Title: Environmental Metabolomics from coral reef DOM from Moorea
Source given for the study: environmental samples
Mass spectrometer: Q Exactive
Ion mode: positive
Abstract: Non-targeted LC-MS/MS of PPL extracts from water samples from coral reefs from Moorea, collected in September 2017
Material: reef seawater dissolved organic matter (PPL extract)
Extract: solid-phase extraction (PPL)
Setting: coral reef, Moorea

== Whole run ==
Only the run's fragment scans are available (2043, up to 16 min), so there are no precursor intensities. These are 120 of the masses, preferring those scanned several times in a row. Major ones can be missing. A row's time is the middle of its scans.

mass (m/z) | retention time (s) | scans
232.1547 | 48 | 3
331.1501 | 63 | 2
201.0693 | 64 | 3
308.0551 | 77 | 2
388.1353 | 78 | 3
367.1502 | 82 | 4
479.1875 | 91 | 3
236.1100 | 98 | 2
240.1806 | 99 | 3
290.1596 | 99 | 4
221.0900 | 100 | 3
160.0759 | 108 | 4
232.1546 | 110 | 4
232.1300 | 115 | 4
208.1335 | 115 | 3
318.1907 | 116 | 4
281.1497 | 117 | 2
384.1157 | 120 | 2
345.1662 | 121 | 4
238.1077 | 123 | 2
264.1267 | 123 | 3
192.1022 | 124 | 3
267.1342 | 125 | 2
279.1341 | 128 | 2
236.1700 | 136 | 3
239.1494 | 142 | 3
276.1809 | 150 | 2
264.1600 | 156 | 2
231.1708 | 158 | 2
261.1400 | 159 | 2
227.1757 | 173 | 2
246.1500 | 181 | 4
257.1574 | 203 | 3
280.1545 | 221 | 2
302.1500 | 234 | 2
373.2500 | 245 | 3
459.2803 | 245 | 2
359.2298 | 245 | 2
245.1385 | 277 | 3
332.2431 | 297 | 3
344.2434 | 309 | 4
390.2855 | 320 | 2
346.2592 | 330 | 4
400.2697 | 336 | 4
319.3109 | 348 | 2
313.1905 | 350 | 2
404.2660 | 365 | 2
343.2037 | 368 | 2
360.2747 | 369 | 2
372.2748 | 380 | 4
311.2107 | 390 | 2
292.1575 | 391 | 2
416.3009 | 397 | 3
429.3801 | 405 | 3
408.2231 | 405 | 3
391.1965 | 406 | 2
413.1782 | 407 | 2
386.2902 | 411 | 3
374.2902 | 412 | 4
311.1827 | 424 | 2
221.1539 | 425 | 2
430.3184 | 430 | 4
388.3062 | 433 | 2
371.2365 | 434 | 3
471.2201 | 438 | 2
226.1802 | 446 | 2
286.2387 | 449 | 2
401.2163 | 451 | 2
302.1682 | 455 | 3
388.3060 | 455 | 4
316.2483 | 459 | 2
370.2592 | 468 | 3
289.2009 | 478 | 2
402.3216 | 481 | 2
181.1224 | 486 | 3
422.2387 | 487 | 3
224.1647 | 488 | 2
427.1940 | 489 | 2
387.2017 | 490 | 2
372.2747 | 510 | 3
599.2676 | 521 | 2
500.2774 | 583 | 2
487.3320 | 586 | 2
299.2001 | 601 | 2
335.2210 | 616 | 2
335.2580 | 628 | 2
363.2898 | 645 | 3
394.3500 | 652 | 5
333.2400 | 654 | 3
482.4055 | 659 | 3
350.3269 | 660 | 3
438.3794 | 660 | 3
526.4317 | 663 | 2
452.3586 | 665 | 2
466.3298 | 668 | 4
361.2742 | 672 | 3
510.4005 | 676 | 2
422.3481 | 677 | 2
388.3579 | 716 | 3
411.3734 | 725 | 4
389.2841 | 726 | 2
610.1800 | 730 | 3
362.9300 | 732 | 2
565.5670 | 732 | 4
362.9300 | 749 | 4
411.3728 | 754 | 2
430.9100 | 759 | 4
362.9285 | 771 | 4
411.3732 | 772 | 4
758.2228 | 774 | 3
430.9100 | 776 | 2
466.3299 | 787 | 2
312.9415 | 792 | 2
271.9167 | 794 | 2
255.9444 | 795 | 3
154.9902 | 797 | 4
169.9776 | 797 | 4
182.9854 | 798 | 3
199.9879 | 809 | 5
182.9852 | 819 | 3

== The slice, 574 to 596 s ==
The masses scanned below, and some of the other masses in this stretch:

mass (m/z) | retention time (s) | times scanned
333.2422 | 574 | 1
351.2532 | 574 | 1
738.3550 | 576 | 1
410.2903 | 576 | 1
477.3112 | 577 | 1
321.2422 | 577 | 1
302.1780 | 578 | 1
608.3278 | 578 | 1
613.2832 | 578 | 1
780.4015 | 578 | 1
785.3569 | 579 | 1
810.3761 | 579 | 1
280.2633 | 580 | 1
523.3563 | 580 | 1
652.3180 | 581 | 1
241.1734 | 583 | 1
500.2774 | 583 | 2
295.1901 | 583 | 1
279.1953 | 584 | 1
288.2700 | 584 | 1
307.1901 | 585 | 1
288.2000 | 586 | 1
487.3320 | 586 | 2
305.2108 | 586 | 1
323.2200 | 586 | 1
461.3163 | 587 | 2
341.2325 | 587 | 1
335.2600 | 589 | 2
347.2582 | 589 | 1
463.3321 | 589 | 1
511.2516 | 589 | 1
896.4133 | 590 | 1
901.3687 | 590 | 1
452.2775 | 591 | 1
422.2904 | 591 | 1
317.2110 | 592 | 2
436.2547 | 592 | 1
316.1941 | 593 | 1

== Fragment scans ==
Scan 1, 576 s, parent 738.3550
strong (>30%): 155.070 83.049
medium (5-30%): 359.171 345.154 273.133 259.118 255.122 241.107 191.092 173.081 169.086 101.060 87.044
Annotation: Ion C33H56NO17+, likely [M+NH4]+ of C33H52O17; structure open.
Annotated peaks:
359.171 C17H27O8+
345.154 C16H25O8+
273.133 C13H21O6+
259.118 C12H19O6+
255.122 C13H19O5+
241.107 C12H17O5+
191.092 C8H15O5+
173.081 C8H13O4+
169.086 C9H13O3+
155.070 C8H11O3+
101.060 C5H9O2+
87.044 C4H7O2+
83.049 C5H7O+

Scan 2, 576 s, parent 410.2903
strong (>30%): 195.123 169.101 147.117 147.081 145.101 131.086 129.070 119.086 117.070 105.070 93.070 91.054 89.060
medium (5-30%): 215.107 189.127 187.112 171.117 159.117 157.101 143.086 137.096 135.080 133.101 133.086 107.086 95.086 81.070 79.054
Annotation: The ion is C23H40NO5+.
Annotated peaks:
215.107 C14H15O2+
195.123 C8H19O5+
189.127 C13H17O+
187.112 C13H15O+
171.117 C13H15+
169.101 C13H13+
159.117 C12H15+
157.101 C12H13+
147.117 C11H15+
147.081 C10H11O+
145.101 C11H13+
143.086 C11H11+
137.096 C9H13O+
135.080 C9H11O+
133.101 C10H13+
131.086 C10H11+
129.070 C10H9+
119.086 C9H11+
117.070 C9H9+
107.086 C8H11+
105.070 C8H9+
95.086 C7H11+
93.070 C7H9+
91.054 C7H7+
81.070 C6H9+
79.054 C6H7+

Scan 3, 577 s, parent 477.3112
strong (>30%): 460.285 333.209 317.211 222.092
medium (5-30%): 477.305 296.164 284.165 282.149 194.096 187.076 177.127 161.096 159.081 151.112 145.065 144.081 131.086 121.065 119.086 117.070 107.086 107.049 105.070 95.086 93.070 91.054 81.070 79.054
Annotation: Neutral losses: NH3 to 460.285. Ranked ion formulas (unconfirmed): C30H41N2O3+ 0.90. Under C30H41N2O3+: fragment formulas: 460.285 C30H38NO3+, 317.211 C20H29O3+, 296.164 C19H22NO2+, 284.165 C18H22NO2+, 282.149 C18H20NO2+, 222.092 C15H12NO+, 194.096 C14H12N+, 187.076 C12H11O2+, 177.127 C12H17O+, 161.096 C11H13O+, 159.081 C11H11O+, 151.112 C10H15O+, 145.065 C10H9O+, 144.081 C10H10N+, 131.086 C10H11+, 121.065 C8H9O+, 119.086 C9H11+, 117.070 C9H9+, 107.086 C8H11+, 107.049 C7H7O+, 105.070 C8H9+, 95.086 C7H11+, 93.070 C7H9+, 91.054 C7H7+, 81.070 C6H9+, 79.054 C6H7+.

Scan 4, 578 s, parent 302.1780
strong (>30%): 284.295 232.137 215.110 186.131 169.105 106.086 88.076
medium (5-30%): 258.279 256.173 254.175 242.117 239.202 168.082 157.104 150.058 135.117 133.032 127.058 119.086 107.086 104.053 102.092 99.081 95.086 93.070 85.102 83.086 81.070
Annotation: Ion C15H28NO3S+, likely [M+H]+ of C15H27NO3S; structure open.
Annotated peaks:
256.173 C14H26NOS+
254.175 C14H24NO3+
232.137 C11H22NO2S+
215.110 C11H19O2S+
186.131 C10H20NS+
169.105 C10H17S+
157.104 C9H17S+
150.058 C5H12NO2S+
135.117 C10H15+
133.032 C5H9O2S+
127.058 C7H11S+
119.086 C9H11+
107.086 C8H11+
106.086 C4H12NO2+
104.053 C4H10NS+
102.092 C5H12NO+
99.081 C6H11O+
95.086 C7H11+
93.070 C7H9+
88.076 C4H10NO+
85.102 C6H13+
83.086 C6H11+
81.070 C6H9+

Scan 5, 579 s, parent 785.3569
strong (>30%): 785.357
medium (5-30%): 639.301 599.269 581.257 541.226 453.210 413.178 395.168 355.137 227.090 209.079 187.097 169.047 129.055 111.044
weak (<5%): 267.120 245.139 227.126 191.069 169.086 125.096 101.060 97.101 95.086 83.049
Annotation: Ion C36H58NaO17+, likely [M+Na]+ of C36H58O17; structure open.
Annotated peaks:
785.357 precursor
453.210 C21H34NaO9+
413.178 C18H30NaO9+
395.168 C18H28NaO8+
355.137 C15H24NaO8+
267.120 C12H20NaO5+
245.139 C12H21O5+
227.126 C10H20NaO4+
227.090 C9H16NaO5+
209.079 C9H14NaO4+
191.069 C9H12NaO3+
187.097 C9H15O4+
169.086 C9H13O3+
169.047 C6H10NaO4+
129.055 C6H9O3+
125.096 C8H13O+
111.044 C6H7O2+
101.060 C5H9O2+
97.101 C7H13+
95.086 C7H11+
83.049 C5H7O+

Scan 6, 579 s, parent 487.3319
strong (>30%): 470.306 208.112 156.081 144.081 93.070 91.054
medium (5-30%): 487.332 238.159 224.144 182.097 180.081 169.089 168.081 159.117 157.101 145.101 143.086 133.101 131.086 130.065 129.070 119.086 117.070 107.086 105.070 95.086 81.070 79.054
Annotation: Best ion formula, uncertain: C32H43N2O2+.
Annotated peaks:
487.332 precursor
470.306 C32H40NO2+
238.159 C17H20N+
224.144 C16H18N+
208.112 C15H14N+
182.097 C13H12N+
180.081 C13H10N+
169.089 C12H11N+•
168.081 C12H10N+
159.117 C12H15+
157.101 C12H13+
156.081 C11H10N+
145.101 C11H13+
144.081 C10H10N+
143.086 C11H11+
133.101 C10H13+
131.086 C10H11+
130.065 C9H8N+
129.070 C10H9+
119.086 C9H11+
117.070 C9H9+
107.086 C8H11+
105.070 C8H9+
95.086 C7H11+
93.070 C7H9+
91.054 C7H7+
81.070 C6H9+
79.054 C6H7+

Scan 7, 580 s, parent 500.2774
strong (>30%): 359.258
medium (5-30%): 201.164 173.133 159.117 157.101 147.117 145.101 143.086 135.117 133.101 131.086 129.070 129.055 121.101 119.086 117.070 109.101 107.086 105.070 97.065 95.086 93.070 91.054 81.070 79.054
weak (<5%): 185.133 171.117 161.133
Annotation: LPE 20:5, C25H42NO7P, [M+H]+; lysophosphatidylethanolamine by its class-specific fragments.
Annotated peaks:
359.258 C23H35O3+
201.164 C15H21+
185.133 C14H17+
173.133 C13H17+
171.117 C13H15+
161.133 C12H17+
159.117 C12H15+
157.101 C12H13+
147.117 C11H15+
145.101 C11H13+
143.086 C11H11+
135.117 C10H15+
133.101 C10H13+
131.086 C10H11+
129.070 C10H9+
129.055 C6H9O3+
121.101 C9H13+
119.086 C9H11+
117.070 C9H9+
109.101 C8H13+
107.086 C8H11+
105.070 C8H9+
97.065 C6H9O+
95.086 C7H11+
93.070 C7H9+
91.054 C7H7+
81.070 C6H9+
79.054 C6H7+

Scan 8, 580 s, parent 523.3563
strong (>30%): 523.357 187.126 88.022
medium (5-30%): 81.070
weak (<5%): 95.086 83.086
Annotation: Ranked ion formulas (unconfirmed): C29H51N2O4S+ 0.80. Under C29H51N2O4S+: peaks explained: 187.126 C9H19N2S+, 95.086 C7H11+, 88.022 C3H6NS+, 83.086 C6H11+, 81.070 C6H9+.

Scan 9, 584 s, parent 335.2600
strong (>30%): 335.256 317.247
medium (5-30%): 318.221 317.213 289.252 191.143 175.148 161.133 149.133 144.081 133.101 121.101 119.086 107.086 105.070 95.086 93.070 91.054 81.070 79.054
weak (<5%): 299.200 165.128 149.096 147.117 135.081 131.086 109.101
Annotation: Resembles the [M+H-2H2O]+ spectrum of FA 18:2;O3 (m/z 293.2111); the precursor differs by +C3H6. Ion formula C21H35O3+. The link is tentative.
Annotated peaks:
335.256 precursor
317.247 C21H33O2+
289.252 C20H33O+
191.143 C13H19O+
175.148 C13H19+
165.128 C11H17O+
161.133 C12H17+
149.133 C11H17+
149.096 C10H13O+
147.117 C11H15+
135.081 C9H11O+
133.101 C10H13+
131.086 C10H11+
121.101 C9H13+
119.086 C9H11+
109.101 C8H13+
107.086 C8H11+
105.070 C8H9+
95.086 C7H11+
93.070 C7H9+
91.054 C7H7+
81.070 C6H9+
79.054 C6H7+

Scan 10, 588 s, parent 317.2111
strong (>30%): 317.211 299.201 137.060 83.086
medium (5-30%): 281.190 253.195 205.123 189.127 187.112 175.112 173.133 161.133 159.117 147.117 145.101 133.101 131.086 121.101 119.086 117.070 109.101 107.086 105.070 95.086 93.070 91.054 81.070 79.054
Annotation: Level 3: related to the [M+H-H2O]+ ion of 12,15-dihydroxy-7-methyl-8-oxabicyclo[11.3.0]hexadeca-2,10-dien-9-one, CC1CCCC=CC2CC(O)CC2C(O)C=CC(=O)O1, with +C4H6 (+54.0470 Da). That gives C20H29O3+. The link is tentative.
Annotated peaks:
317.211 precursor
299.201 C20H27O2+
281.190 C20H25O+
253.195 C19H25+
205.123 C13H17O2+
189.127 C13H17O+
187.112 C13H15O+
175.112 C12H15O+
173.133 C13H17+
161.133 C12H17+
159.117 C12H15+
147.117 C11H15+
145.101 C11H13+
133.101 C10H13+
131.086 C10H11+
121.101 C9H13+
119.086 C9H11+
117.070 C9H9+
109.101 C8H13+
107.086 C8H11+
105.070 C8H9+
95.086 C7H11+
93.070 C7H9+
91.054 C7H7+
83.086 C6H11+
81.070 C6H9+
79.054 C6H7+

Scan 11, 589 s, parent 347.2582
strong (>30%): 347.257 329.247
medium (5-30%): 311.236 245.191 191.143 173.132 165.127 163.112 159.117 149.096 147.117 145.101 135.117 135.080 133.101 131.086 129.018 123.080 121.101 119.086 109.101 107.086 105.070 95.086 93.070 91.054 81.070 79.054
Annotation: The ion is C22H35O3+.
Annotated peaks:
347.257 precursor
329.247 C22H33O2+
311.236 C22H31O+
245.191 C17H25O+
191.143 C13H19O+
173.132 C13H17+
165.127 C11H17O+
163.112 C11H15O+
159.117 C12H15+
149.096 C10H13O+
147.117 C11H15+
145.101 C11H13+
135.117 C10H15+
135.080 C9H11O+
133.101 C10H13+
131.086 C10H11+
123.080 C8H11O+
121.101 C9H13+
119.086 C9H11+
109.101 C8H13+
107.086 C8H11+
105.070 C8H9+
95.086 C7H11+
93.070 C7H9+
91.054 C7H7+
81.070 C6H9+
79.054 C6H7+

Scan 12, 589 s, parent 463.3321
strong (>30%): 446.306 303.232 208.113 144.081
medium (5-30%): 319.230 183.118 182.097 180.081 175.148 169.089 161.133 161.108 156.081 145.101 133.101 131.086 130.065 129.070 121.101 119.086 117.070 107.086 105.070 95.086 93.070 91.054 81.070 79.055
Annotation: Best ion formula, uncertain: C30H43N2O2+.
Annotated peaks:
446.306 C30H40NO2+
319.230 C23H29N+•
303.232 C20H31O2+
208.113 C15H14N+
183.118 C14H15+
182.097 C13H12N+
180.081 C13H10N+
175.148 C13H19+
169.089 C12H11N+•
161.133 C12H17+
161.108 C10H13N2+
156.081 C11H10N+
145.101 C11H13+
144.081 C10H10N+
133.101 C10H13+
131.086 C10H11+
130.065 C9H8N+
129.070 C10H9+
121.101 C9H13+
119.086 C9H11+
117.070 C9H9+
107.086 C8H11+
105.070 C8H9+
95.086 C7H11+
93.070 C7H9+
91.054 C7H7+
81.070 C6H9+
79.055 C6H7+

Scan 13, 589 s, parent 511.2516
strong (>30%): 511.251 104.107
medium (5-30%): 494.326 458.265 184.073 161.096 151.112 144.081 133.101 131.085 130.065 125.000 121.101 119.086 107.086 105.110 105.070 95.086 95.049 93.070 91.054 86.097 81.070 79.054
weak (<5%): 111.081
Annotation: Low-mass fragments fit 151.112 C10H15O+, 144.081 C10H10N+, 133.101 C10H13+, 131.085 C10H11+, 130.065 C9H8N+, 121.101 C9H13+, 119.086 C9H11+, 107.086 C8H11+, 105.070 C8H9+, 104.107 C5H14NO+, 95.086 C7H11+, 93.070 C7H9+, 91.054 C7H7+, 86.097 C5H12N+, 81.070 C6H9+, 79.054 C6H7+. Commonly read as 104.107 (choline), though other structures fit.

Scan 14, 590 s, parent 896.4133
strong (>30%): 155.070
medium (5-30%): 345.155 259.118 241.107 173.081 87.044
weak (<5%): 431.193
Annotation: [M+NH4]+ of C40H62O21, probably CC(O)CC(=O)OC(C)CC(=O)OC(C)CC(=O)OC(C)CC(=O)OC(C)CC(=O)OC(C)CC(=O)OC(C)CC(=O)OC(C)CC(=O)OC(C)CC(=O)OC(C)CC(=O)O.
Annotated peaks:
431.193 C20H31O10+
345.155 C16H25O8+
259.118 C12H19O6+
241.107 C12H17O5+
173.081 C8H13O4+
155.070 C8H11O3+
87.044 C4H7O2+
Candidates for C40H62O21 [M+NH4]+, with the chance of each:
CC(O)CC(=O)OC(C)CC(=O)OC(C)CC(=O)OC(C)CC(=O)OC(C)CC(=O)OC(C)CC(=O)OC(C)CC(=O)OC(C)CC(=O)OC(C)CC(=O)OC(C)CC(=O)O: 72%
other: 28%

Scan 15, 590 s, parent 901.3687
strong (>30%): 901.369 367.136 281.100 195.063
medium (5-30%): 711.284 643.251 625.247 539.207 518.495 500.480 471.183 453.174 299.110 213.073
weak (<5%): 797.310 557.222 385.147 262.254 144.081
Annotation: Elutes with scan 14, and together they fit one molecule, C40H62O21, as [M+NH4]+ there and [M+Na]+ here. [M+Na]+ of C40H62O21, probably CC(O)CC(=O)OC(C)CC(=O)OC(C)CC(=O)OC(C)CC(=O)OC(C)CC(=O)OC(C)CC(=O)OC(C)CC(=O)OC(C)CC(=O)OC(C)CC(=O)OC(C)CC(=O)O. Likely class: Carboxylic acids and derivatives.
Annotated peaks:
901.369 precursor
797.310 C34H53O21+
385.147 C16H26NaO9+
367.136 C16H24NaO8+
299.110 C12H20NaO7+
281.100 C12H18NaO6+
213.073 C8H14NaO5+
195.063 C8H12NaO4+
Candidates for C40H62O21 [M+Na]+, with the chance of each:
CC(O)CC(=O)OC(C)CC(=O)OC(C)CC(=O)OC(C)CC(=O)OC(C)CC(=O)OC(C)CC(=O)OC(C)CC(=O)OC(C)CC(=O)OC(C)CC(=O)OC(C)CC(=O)O: 76%
other: 24%

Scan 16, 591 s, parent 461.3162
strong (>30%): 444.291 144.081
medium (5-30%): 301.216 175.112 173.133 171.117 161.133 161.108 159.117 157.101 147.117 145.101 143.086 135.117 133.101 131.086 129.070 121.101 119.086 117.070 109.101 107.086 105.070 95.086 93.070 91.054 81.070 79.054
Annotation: Ion C30H41N2O2+, likely [M+H]+ of C30H40N2O2; structure open.
Annotated peaks:
444.291 C30H38NO2+
301.216 C20H29O2+
175.112 C12H15O+
173.133 C13H17+
171.117 C13H15+
161.133 C12H17+
161.108 C10H13N2+
159.117 C12H15+
157.101 C12H13+
147.117 C11H15+
145.101 C11H13+
144.081 C10H10N+
143.086 C11H11+
135.117 C10H15+
133.101 C10H13+
131.086 C10H11+
129.070 C10H9+
121.101 C9H13+
119.086 C9H11+
117.070 C9H9+
109.101 C8H13+
107.086 C8H11+
105.070 C8H9+
95.086 C7H11+
93.070 C7H9+
91.054 C7H7+
81.070 C6H9+
79.054 C6H7+

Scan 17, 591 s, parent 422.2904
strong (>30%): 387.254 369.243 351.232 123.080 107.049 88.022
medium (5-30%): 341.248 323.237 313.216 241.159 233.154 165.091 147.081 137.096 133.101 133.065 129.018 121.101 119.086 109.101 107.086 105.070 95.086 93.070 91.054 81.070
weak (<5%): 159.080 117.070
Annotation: Ion C24H40NO5+, likely [M+NH4]+ of C24H36O5; structure open.
Annotated peaks:
387.254 C24H35O4+
369.243 C24H33O3+
351.232 C24H31O2+
341.248 C23H33O2+
323.237 C23H31O+
313.216 C21H29O2+
233.154 C15H21O2+
165.091 C10H13O2+
159.080 C11H11O+
147.081 C10H11O+
137.096 C9H13O+
133.101 C10H13+
133.065 C9H9O+
129.018 C5H5O4+
123.080 C8H11O+
121.101 C9H13+
119.086 C9H11+
117.070 C9H9+
109.101 C8H13+
107.086 C8H11+
107.049 C7H7O+
105.070 C8H9+
95.086 C7H11+
93.070 C7H9+
91.054 C7H7+
81.070 C6H9+

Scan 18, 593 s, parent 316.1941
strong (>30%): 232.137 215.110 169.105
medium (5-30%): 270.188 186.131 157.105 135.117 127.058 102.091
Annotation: Ion C16H30NO3S+, likely [M+H]+ of C16H29NO3S; structure open.
Annotated peaks:
270.188 C15H28NOS+
232.137 C11H22NO2S+
215.110 C11H19O2S+
186.131 C10H20NS+
169.105 C10H17S+
157.105 C9H17S+
135.117 C10H15+
127.058 C7H11S+
102.091 C5H12NO+

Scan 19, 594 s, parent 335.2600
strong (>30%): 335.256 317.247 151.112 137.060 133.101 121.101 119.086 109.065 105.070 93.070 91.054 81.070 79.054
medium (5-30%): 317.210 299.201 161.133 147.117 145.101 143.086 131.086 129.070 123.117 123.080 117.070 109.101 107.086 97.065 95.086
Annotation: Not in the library, but it fragments like 8-[3-oxo-2-[(E)-pent-2-enyl]cyclopenten-1-yl]octanoic acid (CCC=CCC1=C(CCCCCCCC(=O)O)CCC1=O) offset by +42.0470 = +C3H6. So [M+H]+ of C21H34O3. The scaffold is a hypothesis.
Annotated peaks:
335.256 precursor
317.247 C21H33O2+
161.133 C12H17+
151.112 C10H15O+
147.117 C11H15+
145.101 C11H13+
143.086 C11H11+
133.101 C10H13+
131.086 C10H11+
129.070 C10H9+
123.117 C9H15+
123.080 C8H11O+
121.101 C9H13+
119.086 C9H11+
117.070 C9H9+
109.101 C8H13+
109.065 C7H9O+
107.086 C8H11+
105.070 C8H9+
97.065 C6H9O+
95.086 C7H11+
93.070 C7H9+
91.054 C7H7+
81.070 C6H9+
79.054 C6H7+

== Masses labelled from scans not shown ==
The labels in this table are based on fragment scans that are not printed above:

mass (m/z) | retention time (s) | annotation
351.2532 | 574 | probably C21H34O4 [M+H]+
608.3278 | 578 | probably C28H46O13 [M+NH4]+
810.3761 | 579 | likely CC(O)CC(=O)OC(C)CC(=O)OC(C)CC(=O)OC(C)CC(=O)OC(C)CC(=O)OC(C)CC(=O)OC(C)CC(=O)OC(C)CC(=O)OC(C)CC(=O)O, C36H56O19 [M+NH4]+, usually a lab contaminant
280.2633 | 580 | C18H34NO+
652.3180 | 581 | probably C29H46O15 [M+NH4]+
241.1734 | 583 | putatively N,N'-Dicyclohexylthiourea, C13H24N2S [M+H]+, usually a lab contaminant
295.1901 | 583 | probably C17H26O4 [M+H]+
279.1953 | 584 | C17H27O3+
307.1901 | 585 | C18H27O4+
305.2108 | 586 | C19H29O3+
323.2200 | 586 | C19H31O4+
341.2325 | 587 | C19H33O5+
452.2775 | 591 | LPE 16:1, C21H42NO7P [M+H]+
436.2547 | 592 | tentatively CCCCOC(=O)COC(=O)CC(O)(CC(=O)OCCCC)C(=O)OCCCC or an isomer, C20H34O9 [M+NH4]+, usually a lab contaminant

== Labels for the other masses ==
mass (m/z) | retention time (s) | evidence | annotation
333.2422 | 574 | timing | probably [M+H-H2O]+ of the molecule that gives 351.2532 (C21H34O4)
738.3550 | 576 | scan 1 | probably C33H52O17 [M+NH4]+
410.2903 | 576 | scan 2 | C23H40NO5+
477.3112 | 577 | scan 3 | unassigned
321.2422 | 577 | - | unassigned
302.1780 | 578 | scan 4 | probably C15H27NO3S [M+H]+
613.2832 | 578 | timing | probably [M+Na]+ of the molecule that gives 608.3278 (C28H46O13)
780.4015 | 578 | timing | probably [M+NH4]+ of the molecule that gives 785.3569 (C36H58O17)
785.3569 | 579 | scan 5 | probably C36H58O17 [M+Na]+
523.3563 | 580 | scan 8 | unassigned
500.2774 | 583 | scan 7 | LPE 20:5, C25H42NO7P [M+H]+
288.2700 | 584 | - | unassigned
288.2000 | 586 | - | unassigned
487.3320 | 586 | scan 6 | tentatively C32H43N2O2+
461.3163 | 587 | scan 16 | probably C30H40N2O2 [M+H]+
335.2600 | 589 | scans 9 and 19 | probably C21H34O3 [M+H]+
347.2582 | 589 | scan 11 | C22H35O3+
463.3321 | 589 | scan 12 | tentatively C30H43N2O2+
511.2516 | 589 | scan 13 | unassigned
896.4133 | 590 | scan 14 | likely CC(O)CC(=O)OC(C)CC(=O)OC(C)CC(=O)OC(C)CC(=O)OC(C)CC(=O)OC(C)CC(=O)OC(C)CC(=O)OC(C)CC(=O)OC(C)CC(=O)OC(C)CC(=O)O, C40H62O21 [M+NH4]+
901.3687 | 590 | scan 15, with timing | probably [M+Na]+ of the molecule that gives 896.4133 (C40H62O21)
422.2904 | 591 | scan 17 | probably C24H36O5 [M+NH4]+
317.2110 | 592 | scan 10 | C20H29O3+
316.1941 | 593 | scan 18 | probably C16H29NO3S [M+H]+

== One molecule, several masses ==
- At 574 s, 2 masses probably come from one molecule, C21H34O4: 351.2532 [M+H]+ and 333.2422 [M+H-H2O]+.
- At 578 s, 2 masses probably come from one molecule, C28H46O13: 608.3278 [M+NH4]+ and 613.2832 [M+Na]+.
- At 579 s, 2 masses probably come from one molecule, C36H58O17: 785.3569 [M+Na]+ and 780.4015 [M+NH4]+.
- At 590 s, 2 masses probably come from one molecule, likely CC(O)CC(=O)OC(C)CC(=O)OC(C)CC(=O)OC(C)CC(=O)OC(C)CC(=O)OC(C)CC(=O)OC(C)CC(=O)OC(C)CC(=O)OC(C)CC(=O)OC(C)CC(=O)O (C40H62O21): 896.4133 [M+NH4]+ and 901.3687 [M+Na]+.